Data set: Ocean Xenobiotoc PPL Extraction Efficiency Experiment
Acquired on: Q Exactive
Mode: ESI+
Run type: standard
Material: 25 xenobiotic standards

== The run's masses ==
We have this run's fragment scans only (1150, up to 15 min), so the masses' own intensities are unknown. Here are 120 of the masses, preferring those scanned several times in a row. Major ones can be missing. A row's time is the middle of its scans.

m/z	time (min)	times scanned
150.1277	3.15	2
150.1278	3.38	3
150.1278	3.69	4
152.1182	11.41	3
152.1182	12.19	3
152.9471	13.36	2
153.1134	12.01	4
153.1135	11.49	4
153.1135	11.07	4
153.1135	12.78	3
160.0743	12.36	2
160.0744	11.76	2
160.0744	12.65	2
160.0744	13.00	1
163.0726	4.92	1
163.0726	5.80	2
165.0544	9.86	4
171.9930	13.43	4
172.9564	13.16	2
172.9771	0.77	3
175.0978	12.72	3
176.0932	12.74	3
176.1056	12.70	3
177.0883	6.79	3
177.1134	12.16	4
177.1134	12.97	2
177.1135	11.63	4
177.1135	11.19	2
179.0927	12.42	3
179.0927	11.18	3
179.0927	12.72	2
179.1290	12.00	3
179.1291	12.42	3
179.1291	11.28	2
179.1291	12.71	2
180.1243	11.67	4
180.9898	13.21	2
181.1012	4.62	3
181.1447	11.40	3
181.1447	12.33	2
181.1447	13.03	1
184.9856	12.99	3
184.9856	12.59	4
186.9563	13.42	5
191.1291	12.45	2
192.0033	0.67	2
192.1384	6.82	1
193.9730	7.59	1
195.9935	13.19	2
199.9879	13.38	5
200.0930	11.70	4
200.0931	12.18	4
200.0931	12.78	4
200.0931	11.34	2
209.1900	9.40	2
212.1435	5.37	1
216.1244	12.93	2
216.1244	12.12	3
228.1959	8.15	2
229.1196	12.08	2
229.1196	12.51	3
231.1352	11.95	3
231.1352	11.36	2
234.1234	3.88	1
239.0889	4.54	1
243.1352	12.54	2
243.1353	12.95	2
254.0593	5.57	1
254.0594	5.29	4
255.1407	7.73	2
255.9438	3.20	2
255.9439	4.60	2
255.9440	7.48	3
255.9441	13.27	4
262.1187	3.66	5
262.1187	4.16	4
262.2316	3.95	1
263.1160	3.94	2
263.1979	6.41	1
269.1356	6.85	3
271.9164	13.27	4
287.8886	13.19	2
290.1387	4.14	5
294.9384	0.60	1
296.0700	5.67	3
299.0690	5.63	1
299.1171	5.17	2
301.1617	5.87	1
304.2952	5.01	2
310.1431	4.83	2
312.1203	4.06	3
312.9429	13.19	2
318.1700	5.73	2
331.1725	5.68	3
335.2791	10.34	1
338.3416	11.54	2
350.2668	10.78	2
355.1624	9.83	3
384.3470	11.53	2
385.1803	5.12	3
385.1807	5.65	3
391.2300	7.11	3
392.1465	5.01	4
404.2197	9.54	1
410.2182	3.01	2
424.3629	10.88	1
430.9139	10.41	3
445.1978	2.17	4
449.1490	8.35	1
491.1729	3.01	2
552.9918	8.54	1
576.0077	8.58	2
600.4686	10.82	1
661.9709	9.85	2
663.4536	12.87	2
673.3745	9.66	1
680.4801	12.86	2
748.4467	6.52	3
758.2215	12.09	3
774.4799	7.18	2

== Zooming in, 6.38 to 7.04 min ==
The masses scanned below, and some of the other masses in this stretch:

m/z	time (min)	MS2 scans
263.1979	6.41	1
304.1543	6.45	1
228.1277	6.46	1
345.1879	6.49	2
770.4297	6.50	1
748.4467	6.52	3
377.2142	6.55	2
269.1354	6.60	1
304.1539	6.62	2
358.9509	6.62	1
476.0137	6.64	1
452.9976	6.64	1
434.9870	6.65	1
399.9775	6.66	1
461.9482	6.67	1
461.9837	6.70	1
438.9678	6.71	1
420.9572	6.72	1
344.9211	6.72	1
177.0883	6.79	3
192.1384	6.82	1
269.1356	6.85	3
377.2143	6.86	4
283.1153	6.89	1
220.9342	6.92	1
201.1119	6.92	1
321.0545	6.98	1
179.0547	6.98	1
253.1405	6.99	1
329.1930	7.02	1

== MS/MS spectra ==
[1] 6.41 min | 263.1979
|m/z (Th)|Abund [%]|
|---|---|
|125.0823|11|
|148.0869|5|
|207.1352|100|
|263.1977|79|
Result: C13H23N6+; most likely C13H22N6 as [M+H]+. No structure assigned. Estimated probability 0.93.
Ranked candidates for C13H22N6 [M+H]+: 0.16 CC(C)(C)Nc1nc(NC2CC2)nc(NC2CC2)n1 (in silico); 0.03 C=CCNc1nc(NCC=C)nc(NC(C)(C)C)n1 (in silico); 0.81 not listed
Assigned peaks: m/z 263.1977 C13H23N6+ precursor; m/z 207.1352 C9H15N6+ (loss of C4H8); m/z 148.0869 C8H10N3+ (loss of C5H13N3); m/z 125.0823 C5H9N4+ (loss of C8H14N2)

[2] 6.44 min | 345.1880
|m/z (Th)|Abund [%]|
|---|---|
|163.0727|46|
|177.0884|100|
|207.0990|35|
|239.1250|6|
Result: Candidate ion formulas, none certain: C15H30NaO7+, score 0.39. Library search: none.

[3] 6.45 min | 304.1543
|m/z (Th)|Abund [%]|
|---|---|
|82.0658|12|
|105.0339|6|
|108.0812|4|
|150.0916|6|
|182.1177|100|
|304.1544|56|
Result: Neutral formula C17H21NO4 ([M+H]+); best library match Cocaine, SMILES COC(=O)C1C(OC(=O)c2ccccc2)CC2CCC1N2C.
Assigned peaks: m/z 304.1544 C17H22NO4+ precursor; m/z 182.1177 C10H16NO2+ (piece *C1CC2CCC(C1C(=O)OC)N2C); m/z 150.0916 C9H12NO+ (loss of C8H10O3); m/z 108.0812 C7H10N+ (loss of C10H12O4); m/z 105.0339 C7H5O+ benzoyl; m/z 82.0658 C5H8N+

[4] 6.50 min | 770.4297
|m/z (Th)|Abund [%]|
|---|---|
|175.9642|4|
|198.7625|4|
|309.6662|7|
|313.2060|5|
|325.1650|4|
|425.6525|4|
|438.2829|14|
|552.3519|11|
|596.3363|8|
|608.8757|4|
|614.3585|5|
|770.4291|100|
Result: Tentatively erythromycin E, CCC1OC(=O)C2COC3(CC(C)(OC)C(O)C(C)O3)OC2C(C)C(OC2OC(C)CC(N(C)C)C2O)C(C)(O)CC(C)C(=O)C(C)C(O)C1(C)O (C37H65NO14, [M+Na]+).

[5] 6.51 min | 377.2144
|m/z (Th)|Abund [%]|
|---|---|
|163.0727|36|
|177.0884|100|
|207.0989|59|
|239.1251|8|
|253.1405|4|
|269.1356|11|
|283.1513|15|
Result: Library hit: COCN(CO)c1nc(N(COC)COC)nc(N(COC)COC)n1; C14H28N6O6; [M+H]+. Isomers are not excluded.
Assigned peaks: m/z 283.1513 C11H19N6O3+; m/z 253.1405 C9H21N2O6+ (loss of C5H8N4); m/z 239.1251 C8H19N2O6+ (loss of C6H10N4)

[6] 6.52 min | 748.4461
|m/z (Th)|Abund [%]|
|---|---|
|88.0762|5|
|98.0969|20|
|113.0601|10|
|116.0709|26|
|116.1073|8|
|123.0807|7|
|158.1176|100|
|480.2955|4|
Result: Comes out with scan 4, and the two masses fit one molecule, C37H65NO14, as [M+Na]+ there and [M+H]+ here. The ion is then C37H66NO14+.
Ranked candidates for C37H65NO14 [M+H]+: 0.49 erythromycin E, CCC1OC(=O)C2COC3(CC(C)(OC)C(O)C(C)O3)OC2C(C)C(OC2OC(C)CC(N(C)C)C2O)C(C)(O)CC(C)C(=O)C(C)C(O)C1(C)O; 0.51 not listed
Assigned peaks: m/z 480.2955 C26H42NO7+; m/z 158.1176 C8H16NO2+; m/z 123.0807 C8H11O+; m/z 116.1073 C6H14NO+; m/z 116.0709 C5H10NO2+; m/z 113.0601 C6H9O2+; m/z 98.0969 C6H12N+; m/z 88.0762 C4H10NO+

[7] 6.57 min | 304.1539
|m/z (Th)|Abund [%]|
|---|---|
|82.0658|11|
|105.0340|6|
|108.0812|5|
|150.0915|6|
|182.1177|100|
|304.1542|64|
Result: [M+H]+, C17H21NO4, COC(=O)C1C(OC(=O)c2ccccc2)CC2CCC1N2C, Cocaine [level 2].
Assigned peaks: m/z 304.1542 C17H22NO4+ precursor; m/z 182.1177 C10H16NO2+ (piece *C1CC2CCC(C1C(=O)OC)N2C); m/z 150.0915 C9H12NO+ (loss of C8H10O3); m/z 108.0812 C7H10N+ (loss of C10H12O4); m/z 105.0340 C7H5O+ benzoyl; m/z 82.0658 C5H8N+

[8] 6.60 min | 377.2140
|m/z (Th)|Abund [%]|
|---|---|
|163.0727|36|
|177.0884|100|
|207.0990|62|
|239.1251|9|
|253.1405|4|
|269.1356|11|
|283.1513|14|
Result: [M+H]+ of C14H28N6O6; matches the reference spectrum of COCN(CO)c1nc(N(COC)COC)nc(N(COC)COC)n1.
Assigned peaks: m/z 283.1513 C11H19N6O3+; m/z 253.1405 C9H21N2O6+ (loss of C5H8N4); m/z 239.1251 C8H19N2O6+ (loss of C6H10N4)

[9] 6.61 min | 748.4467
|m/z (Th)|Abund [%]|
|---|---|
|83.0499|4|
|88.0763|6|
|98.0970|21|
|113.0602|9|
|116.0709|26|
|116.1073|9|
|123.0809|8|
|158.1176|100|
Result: Comes out with scan 4, and together they fit one molecule, C37H65NO14, as [M+Na]+ there and [M+H]+ here. So this ion is probably C37H66NO14+.
Ranked candidates for C37H65NO14 [M+H]+: 0.49 erythromycin E, CCC1OC(=O)C2COC3(CC(C)(OC)C(O)C(C)O3)OC2C(C)C(OC2OC(C)CC(N(C)C)C2O)C(C)(O)CC(C)C(=O)C(C)C(O)C1(C)O; 0.51 not listed
Assigned peaks: m/z 158.1176 C8H16NO2+; m/z 123.0809 C8H11O+; m/z 116.1073 C6H14NO+; m/z 116.0709 C5H10NO2+; m/z 113.0602 C6H9O2+; m/z 98.0970 C6H12N+; m/z 88.0763 C4H10NO+; m/z 83.0499 C5H7O+

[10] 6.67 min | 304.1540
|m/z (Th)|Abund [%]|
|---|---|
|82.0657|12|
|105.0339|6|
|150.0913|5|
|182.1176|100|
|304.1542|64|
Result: Neutral formula C17H21NO4 ([M+H]+); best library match Cocaine, SMILES COC(=O)C1C(OC(=O)c2ccccc2)CC2CCC1N2C.
Assigned peaks: m/z 304.1542 C17H22NO4+ precursor; m/z 182.1176 C10H16NO2+ (piece *C1CC2CCC(C1C(=O)OC)N2C); m/z 150.0913 C9H12NO+ (loss of C8H10O3); m/z 105.0339 C7H5O+ benzoyl; m/z 82.0657 C5H8N+

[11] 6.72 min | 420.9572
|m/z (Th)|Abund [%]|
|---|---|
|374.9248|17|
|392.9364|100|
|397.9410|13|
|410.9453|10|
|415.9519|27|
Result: Likely inorganic or metal-containing ion. Estimated probability 0.80.

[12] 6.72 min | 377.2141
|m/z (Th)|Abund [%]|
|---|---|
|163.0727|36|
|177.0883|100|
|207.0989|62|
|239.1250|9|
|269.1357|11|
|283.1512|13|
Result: [M+H]+ of C14H28N6O6; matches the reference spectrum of COCN(CO)c1nc(N(COC)COC)nc(N(COC)COC)n1. Stereochemistry is not determined.
Assigned peaks: m/z 283.1512 C11H19N6O3+; m/z 239.1250 C8H19N2O6+ (loss of C6H10N4)

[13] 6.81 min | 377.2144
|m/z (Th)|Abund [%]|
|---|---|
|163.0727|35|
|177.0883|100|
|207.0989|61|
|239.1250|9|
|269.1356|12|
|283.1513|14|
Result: C14H28N6O6, [M+H]+, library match (level 2). SMILES COCN(CO)c1nc(N(COC)COC)nc(N(COC)COC)n1.
Assigned peaks: m/z 283.1513 C11H19N6O3+; m/z 239.1250 C8H19N2O6+ (loss of C6H10N4)

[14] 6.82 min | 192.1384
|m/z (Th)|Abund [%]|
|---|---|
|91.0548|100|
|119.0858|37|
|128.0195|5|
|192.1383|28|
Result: Ion formula C12H18NO+; adduct and structure open. Estimated probability 1.00.
Assigned peaks: m/z 192.1383 C12H18NO+ precursor; m/z 119.0858 C9H11+ (loss of C3H7NO); m/z 91.0548 C7H7+ (loss of C5H11NO)

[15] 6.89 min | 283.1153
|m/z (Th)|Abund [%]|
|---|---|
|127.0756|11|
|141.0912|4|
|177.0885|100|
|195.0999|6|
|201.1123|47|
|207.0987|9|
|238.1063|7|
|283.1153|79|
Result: Ion formula probably C12H20NaO6+. Another ion of the same compound would help confirm this. Estimated probability 0.79.
Assigned peaks: m/z 283.1153 C12H20NaO6+ precursor; m/z 201.1123 C10H17O4+ (loss of C2H3NaO2); m/z 195.0999 C9H16NaO3+ (loss of C3H4O3); m/z 177.0885 C9H14NaO2+ (loss of C3H6O4); m/z 141.0912 C8H13O2+ (loss of C4H7NaO4); m/z 127.0756 C7H11O2+ (loss of C5H9NaO4)

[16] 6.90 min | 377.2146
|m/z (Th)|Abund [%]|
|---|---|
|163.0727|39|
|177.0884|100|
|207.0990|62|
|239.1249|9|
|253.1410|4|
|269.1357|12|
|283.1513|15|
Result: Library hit: c1(N(CO)COC)nc(N(COC)COC)nc(N(COC)COC)n1; C14H28N6O6; [M+H]+. Stereochemistry is not determined.
Assigned peaks: m/z 283.1513 C11H19N6O3+; m/z 253.1410 C9H21N2O6+ (loss of C5H8N4); m/z 239.1249 C8H19N2O6+ (loss of C6H10N4)

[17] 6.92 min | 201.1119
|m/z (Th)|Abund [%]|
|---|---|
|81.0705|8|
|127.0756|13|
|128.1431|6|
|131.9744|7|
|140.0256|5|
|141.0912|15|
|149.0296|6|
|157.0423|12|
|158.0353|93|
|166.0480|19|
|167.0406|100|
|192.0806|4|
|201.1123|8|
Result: Ion formula C10H17O4+; adduct and structure open. A better scan would help confirm this. Some main peaks are unassigned, so the spectrum may be mixed.

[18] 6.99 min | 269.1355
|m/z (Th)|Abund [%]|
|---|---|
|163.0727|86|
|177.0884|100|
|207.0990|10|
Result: Ion formula probably C12H22NaO5+. Another ion of the same compound would help confirm this. Estimated probability 0.59.
Assigned peaks: m/z 207.0990 C10H16NaO3+ (loss of C2H6O2); m/z 177.0884 C9H14NaO2+ (loss of C3H8O3); m/z 163.0727 C8H12NaO2+ (loss of C4H10O3)

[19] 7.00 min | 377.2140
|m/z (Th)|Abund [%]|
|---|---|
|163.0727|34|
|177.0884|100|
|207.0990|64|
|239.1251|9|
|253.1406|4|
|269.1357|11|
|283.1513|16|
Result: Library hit: COCN(CO)c1nc(N(COC)COC)nc(N(COC)COC)n1; C14H28N6O6; [M+H]+.
Assigned peaks: m/z 283.1513 C11H19N6O3+; m/z 253.1406 C9H21N2O6+ (loss of C5H8N4); m/z 239.1251 C8H19N2O6+ (loss of C6H10N4)

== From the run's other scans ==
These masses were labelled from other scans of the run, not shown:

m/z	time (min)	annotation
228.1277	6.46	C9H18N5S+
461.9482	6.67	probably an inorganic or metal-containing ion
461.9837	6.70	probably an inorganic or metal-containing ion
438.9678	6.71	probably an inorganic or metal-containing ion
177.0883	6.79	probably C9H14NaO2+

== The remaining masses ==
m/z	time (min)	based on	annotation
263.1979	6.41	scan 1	probably C13H22N6 [M+H]+
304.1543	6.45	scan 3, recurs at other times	putatively Cocaine, C17H21NO4 [M+H]+ (perhaps background, or a peak's tail)
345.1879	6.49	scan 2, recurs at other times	unassigned (perhaps background, or a peak's tail)
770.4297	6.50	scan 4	tentatively erythromycin E, C37H65NO14 [M+Na]+
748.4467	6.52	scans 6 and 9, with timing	probably [M+H]+ of the molecule that gives 770.4297 (tentatively erythromycin E)
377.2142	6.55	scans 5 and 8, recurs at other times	putatively COCN(CO)c1nc(N(COC)COC)nc(N(COC)COC)n1, C14H28N6O6 [M+H]+, usually a lab contaminant (perhaps background, or a peak's tail)
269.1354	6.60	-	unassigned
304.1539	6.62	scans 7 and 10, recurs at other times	putatively Cocaine, C17H21NO4 [M+H]+ (perhaps background, or a peak's tail)
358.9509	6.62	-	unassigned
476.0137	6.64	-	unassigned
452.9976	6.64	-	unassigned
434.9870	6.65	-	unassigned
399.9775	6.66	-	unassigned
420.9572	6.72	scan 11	probably an inorganic or metal-containing ion
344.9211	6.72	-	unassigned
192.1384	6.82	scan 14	C12H18NO+
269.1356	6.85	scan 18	tentatively C12H22NaO5+
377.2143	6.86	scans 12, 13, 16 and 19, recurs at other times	putatively COCN(CO)c1nc(N(COC)COC)nc(N(COC)COC)n1, C14H28N6O6 [M+H]+, usually a lab contaminant (perhaps background, or a peak's tail)
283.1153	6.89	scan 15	tentatively C12H20NaO6+
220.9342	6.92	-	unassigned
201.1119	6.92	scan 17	probably C10H17O4+ (the spectrum may be mixed)
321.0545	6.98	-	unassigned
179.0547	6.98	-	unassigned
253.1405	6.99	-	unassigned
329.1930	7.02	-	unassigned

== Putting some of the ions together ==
- At 6.50 min, 2 masses probably come from one molecule, tentatively erythromycin E (C37H65NO14): 770.4297 [M+Na]+ and 748.4467 [M+H]+.